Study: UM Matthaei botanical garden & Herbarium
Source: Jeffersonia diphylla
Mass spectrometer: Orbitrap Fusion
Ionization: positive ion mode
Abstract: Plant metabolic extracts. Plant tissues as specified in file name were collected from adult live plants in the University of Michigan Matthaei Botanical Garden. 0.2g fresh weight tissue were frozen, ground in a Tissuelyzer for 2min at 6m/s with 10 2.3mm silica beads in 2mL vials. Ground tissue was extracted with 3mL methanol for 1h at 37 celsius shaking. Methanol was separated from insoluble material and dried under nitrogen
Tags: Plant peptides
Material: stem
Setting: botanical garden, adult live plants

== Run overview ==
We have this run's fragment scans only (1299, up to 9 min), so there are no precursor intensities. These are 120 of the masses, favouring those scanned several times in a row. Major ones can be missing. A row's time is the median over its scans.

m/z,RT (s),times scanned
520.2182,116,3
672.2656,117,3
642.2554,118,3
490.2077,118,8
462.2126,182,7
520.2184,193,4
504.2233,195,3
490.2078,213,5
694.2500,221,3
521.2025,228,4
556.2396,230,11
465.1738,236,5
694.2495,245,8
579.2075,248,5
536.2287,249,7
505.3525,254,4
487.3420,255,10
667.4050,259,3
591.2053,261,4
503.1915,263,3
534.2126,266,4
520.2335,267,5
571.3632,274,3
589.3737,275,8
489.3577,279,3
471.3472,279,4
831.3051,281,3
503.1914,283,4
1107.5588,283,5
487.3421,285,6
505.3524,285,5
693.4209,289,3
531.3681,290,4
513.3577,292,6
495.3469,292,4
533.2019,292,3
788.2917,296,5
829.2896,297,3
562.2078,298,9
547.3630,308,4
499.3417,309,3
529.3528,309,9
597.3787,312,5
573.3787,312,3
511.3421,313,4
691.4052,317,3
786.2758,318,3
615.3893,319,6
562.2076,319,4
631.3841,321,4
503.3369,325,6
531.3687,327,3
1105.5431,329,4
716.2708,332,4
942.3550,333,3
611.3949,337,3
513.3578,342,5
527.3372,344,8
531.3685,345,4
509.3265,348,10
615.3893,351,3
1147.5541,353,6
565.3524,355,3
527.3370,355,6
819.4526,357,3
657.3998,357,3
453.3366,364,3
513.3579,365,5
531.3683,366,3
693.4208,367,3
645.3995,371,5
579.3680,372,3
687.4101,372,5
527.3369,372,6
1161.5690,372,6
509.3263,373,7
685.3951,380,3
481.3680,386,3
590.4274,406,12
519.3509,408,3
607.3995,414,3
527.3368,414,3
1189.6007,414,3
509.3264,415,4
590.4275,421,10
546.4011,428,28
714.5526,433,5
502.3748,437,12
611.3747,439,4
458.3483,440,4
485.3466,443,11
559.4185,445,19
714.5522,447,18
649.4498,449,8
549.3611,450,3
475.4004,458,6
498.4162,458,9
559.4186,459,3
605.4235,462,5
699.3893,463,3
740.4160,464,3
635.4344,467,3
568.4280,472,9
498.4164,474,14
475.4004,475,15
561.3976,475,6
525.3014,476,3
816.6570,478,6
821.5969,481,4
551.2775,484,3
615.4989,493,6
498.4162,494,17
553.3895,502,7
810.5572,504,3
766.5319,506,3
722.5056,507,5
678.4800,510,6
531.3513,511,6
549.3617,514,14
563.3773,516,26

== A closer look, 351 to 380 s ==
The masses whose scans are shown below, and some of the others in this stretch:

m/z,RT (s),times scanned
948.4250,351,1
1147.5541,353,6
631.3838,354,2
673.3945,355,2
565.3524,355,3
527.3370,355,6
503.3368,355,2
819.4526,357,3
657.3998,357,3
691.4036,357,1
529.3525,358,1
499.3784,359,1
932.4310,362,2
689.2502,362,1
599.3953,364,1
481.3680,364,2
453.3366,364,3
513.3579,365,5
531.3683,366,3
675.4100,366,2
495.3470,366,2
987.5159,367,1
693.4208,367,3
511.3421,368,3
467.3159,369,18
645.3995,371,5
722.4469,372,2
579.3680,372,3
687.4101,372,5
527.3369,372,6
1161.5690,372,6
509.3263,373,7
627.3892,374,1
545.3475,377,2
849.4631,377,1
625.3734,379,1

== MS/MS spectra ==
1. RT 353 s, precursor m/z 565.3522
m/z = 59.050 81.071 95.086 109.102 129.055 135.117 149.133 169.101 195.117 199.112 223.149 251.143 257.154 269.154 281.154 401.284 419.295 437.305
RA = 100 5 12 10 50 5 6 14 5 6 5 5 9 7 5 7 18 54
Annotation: Precursor loses C6H10O4 to 419.295. Ion formula probably C35H49O6+. Confidence 0.87.

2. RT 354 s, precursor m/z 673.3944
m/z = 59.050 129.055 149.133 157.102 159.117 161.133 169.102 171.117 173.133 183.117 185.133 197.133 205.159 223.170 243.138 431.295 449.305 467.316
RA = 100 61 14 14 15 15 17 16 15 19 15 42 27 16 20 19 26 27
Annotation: The ion is C38H57O10+. Confidence 0.98.

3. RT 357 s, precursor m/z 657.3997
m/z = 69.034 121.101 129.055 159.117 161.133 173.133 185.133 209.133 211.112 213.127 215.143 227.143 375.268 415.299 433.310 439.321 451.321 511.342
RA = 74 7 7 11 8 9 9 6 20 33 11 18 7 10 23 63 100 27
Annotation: The ion is C38H57O9+. Confidence 0.98.

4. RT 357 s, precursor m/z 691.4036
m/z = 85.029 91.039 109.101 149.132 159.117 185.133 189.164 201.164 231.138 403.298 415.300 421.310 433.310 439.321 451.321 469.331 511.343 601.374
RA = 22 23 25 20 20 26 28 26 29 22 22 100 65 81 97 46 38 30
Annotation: The ion is C38H59O11+. Confidence 1.00.

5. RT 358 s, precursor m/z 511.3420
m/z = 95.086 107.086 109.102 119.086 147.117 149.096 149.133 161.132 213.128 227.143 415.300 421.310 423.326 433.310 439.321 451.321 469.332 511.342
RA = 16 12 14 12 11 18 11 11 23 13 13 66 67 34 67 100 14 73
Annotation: The ion is C32H47O5+. Confidence 1.00.

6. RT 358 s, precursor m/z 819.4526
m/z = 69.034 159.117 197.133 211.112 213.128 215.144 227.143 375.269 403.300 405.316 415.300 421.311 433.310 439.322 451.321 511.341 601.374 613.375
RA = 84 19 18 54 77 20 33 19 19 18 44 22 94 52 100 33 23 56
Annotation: The ion is C44H67O14+. Confidence 0.97.

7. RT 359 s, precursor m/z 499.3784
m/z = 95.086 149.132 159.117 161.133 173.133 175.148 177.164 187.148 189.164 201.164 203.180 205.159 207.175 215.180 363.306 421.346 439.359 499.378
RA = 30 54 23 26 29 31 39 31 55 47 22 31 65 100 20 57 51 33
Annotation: The ion is C32H51O4+. Confidence 1.00.

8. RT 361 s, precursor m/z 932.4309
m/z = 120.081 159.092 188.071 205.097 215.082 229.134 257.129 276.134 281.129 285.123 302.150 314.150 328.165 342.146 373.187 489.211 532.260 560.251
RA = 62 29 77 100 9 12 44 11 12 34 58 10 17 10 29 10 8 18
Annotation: By mass alone: 159.092 C10H11N2+, 120.081 C8H10N+.

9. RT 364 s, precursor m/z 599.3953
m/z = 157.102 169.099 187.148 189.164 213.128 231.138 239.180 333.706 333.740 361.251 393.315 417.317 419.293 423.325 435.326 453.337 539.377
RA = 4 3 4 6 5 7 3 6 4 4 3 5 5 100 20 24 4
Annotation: Precursor loses C6H10O4 to 453.337. Ion formula probably C36H55O7+. Confidence 0.68.

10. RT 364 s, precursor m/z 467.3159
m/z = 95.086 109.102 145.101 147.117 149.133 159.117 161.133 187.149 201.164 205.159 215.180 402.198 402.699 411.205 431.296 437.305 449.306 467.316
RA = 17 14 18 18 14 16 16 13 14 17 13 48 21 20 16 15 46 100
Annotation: Precursor loses H2O to 449.306, CH2O to 437.305, 2 H2O to 431.296. The ion is C30H43O4+. Confidence 0.93.

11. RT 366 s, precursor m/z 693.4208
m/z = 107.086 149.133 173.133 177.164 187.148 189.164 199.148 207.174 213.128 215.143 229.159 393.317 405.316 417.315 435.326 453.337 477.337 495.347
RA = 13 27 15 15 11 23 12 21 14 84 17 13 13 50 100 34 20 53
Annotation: Ion C38H61O11+, likely [M+H]+ of C38H60O11; structure open. Confidence 0.70.

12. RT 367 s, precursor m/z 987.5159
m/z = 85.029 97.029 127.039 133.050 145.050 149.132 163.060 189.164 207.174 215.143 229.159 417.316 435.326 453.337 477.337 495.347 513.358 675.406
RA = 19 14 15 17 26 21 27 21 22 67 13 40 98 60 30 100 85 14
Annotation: Ion C49H79O20+, likely [M+H]+ of C49H78O20; structure open. Confidence 0.92.

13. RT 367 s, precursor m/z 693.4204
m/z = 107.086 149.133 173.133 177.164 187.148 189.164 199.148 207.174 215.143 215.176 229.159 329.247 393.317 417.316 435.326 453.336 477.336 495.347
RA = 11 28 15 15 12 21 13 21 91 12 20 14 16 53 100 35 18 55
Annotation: Ion C38H61O11+, likely [M+H]+ of C38H60O11; structure open. Confidence 0.70.

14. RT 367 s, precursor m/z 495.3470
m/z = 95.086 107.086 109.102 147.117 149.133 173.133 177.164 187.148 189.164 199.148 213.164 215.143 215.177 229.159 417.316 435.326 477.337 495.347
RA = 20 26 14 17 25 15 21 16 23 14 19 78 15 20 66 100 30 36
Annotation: The ion is C32H47O4+. Confidence 1.00. Class: Prenol lipids.

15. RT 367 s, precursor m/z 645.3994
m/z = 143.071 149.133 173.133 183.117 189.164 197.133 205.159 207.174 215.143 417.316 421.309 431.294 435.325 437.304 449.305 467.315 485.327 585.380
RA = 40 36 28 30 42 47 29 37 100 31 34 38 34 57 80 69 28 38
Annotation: Precursor loses C2H4O2 to 585.380. Peaks explained: 467.315 C30H43O4+, 449.305 C30H41O3+, 215.143 C15H19O+. Ion C37H57O9+, likely [M+H]+ of C37H56O9; structure open. Confidence 0.85.

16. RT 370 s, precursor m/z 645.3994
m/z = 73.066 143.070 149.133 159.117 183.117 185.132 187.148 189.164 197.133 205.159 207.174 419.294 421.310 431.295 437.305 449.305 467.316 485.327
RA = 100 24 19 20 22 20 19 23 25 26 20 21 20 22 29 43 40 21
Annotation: Fragments: 449.305 C30H41O3+, 73.066 C4H9O+. The ion is C37H57O9+. Confidence 0.99.

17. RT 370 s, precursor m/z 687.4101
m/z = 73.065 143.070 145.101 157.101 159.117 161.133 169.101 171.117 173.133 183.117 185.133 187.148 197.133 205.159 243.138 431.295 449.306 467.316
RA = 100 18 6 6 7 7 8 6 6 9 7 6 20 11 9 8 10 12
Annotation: Fragment formulas: 467.316 C30H43O4+, 197.133 C15H17+, 143.070 C7H11O3+, 73.065 C4H9O+. Ion C39H59O10+, likely [M+H]+ of C39H58O10; structure open. Confidence 0.83. Class: Steroids and steroid derivatives.

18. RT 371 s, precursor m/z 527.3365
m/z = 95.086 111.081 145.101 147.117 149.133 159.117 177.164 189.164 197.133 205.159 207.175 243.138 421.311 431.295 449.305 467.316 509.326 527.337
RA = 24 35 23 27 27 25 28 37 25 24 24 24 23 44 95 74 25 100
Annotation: Fragment formulas: 467.316 C30H43O4+, 449.305 C30H41O3+. The ion is C32H47O6+. Confidence 0.99.

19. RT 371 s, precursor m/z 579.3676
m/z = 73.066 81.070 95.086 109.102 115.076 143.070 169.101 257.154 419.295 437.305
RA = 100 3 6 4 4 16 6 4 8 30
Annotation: Fragment formulas: 437.305 C29H41O3+, 419.295 C29H39O2+, 169.101 C13H13+, 143.070 C7H11O3+, 95.086 C7H11+, 73.066 C4H9O+. The ion is C36H51O6+. Confidence 0.91.

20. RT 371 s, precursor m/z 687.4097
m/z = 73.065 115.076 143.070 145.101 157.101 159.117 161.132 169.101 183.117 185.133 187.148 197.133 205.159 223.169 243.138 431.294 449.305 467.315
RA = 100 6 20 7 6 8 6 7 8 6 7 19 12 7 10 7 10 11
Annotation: Fragments: 143.070 C7H11O3+, 73.065 C4H9O+. Ion C39H59O10+, likely [M+H]+ of C39H58O10; structure open. Confidence 0.83. Class: Steroids and steroid derivatives.

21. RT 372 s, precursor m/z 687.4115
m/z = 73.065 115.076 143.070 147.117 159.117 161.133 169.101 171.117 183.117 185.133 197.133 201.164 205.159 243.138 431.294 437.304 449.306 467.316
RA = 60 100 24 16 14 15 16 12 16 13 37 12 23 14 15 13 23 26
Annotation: Peaks explained: 467.316 C30H43O4+, 197.133 C15H17+, 115.076 C6H11O2+, 73.065 C4H9O+. Ion C39H59O10+, likely [M+H]+ of C39H58O10; structure open. Confidence 0.83.

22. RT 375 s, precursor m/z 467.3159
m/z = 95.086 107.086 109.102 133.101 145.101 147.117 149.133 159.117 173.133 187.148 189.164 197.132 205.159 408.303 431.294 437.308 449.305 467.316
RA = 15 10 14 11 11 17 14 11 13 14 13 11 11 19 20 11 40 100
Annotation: Fragments: 449.305 C30H41O3+, 431.294 C30H39O2+, 147.117 C11H15+, 95.086 C7H11+. The ion is C30H43O4+. Confidence 1.00.

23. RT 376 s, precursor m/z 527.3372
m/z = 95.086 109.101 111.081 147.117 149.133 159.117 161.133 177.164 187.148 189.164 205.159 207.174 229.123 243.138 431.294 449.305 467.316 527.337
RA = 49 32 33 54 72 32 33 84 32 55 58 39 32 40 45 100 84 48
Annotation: The ion is C32H47O6+. Confidence 0.99.

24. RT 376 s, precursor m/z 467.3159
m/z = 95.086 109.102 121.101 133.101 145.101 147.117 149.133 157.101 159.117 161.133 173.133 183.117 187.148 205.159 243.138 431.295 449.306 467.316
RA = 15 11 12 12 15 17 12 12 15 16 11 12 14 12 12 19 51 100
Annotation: Fragments: 449.306 C30H41O3+, 431.295 C30H39O2+, 147.117 C11H15+. The ion is C30H43O4+. Confidence 0.99.

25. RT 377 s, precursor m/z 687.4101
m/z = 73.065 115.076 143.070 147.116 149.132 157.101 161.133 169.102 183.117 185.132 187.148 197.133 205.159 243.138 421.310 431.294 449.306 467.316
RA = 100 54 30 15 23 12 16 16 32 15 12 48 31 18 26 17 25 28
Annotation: Ion C39H59O10+, likely [M+H]+ of C39H58O10; structure open. Confidence 0.83.

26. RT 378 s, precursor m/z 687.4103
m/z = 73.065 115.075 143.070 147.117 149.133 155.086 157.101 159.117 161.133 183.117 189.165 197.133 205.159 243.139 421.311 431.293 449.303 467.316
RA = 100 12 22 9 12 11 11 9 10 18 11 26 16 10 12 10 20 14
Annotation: Peaks explained: 197.133 C15H17+, 143.070 C7H11O3+, 73.065 C4H9O+. Ion C39H59O10+, likely [M+H]+ of C39H58O10; structure open. Confidence 0.81.

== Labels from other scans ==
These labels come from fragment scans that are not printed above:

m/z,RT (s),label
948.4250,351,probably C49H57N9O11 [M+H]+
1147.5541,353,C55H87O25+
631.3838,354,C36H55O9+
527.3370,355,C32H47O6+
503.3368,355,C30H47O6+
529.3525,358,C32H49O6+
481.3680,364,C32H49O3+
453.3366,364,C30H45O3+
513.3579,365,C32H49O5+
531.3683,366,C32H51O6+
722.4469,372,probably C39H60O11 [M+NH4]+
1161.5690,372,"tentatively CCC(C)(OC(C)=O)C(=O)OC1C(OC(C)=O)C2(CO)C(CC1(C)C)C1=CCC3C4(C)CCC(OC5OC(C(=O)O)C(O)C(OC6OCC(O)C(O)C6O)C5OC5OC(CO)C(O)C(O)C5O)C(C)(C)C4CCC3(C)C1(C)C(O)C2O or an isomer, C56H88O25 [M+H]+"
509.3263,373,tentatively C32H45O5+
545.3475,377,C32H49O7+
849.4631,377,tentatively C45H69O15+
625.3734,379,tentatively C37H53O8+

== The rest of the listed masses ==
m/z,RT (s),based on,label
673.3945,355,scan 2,C38H57O10+
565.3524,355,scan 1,tentatively C35H49O6+
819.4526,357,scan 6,C44H67O14+
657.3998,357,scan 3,C38H57O9+
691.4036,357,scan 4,C38H59O11+
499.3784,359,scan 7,C32H51O4+
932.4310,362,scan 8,unknown
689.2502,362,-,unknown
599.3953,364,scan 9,tentatively C36H55O7+
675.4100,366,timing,probably [M+H-H2O]+ of the molecule that gives 693.4208 (C38H60O11)
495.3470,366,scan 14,C32H47O4+
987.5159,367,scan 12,probably C49H78O20 [M+H]+
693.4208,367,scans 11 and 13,probably C38H60O11 [M+H]+
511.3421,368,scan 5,C32H47O5+
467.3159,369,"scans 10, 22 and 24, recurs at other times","C30H43O4+ (perhaps background, or a peak's tail)"
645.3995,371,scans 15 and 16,probably C37H56O9 [M+H]+
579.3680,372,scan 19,C36H51O6+
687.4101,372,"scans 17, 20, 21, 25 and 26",probably C39H58O10 [M+H]+
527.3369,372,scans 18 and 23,C32H47O6+
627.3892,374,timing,probably [M+H-H2O]+ of the molecule that gives 645.3995 (C37H56O9)

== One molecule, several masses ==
- At 367 s, 2 masses probably come from one molecule, C38H60O11: 693.4208 [M+H]+ and 675.4100 [M+H-H2O]+.
- At 371 s, 2 masses probably come from one molecule, C37H56O9: 645.3995 [M+H]+ and 627.3892 [M+H-H2O]+.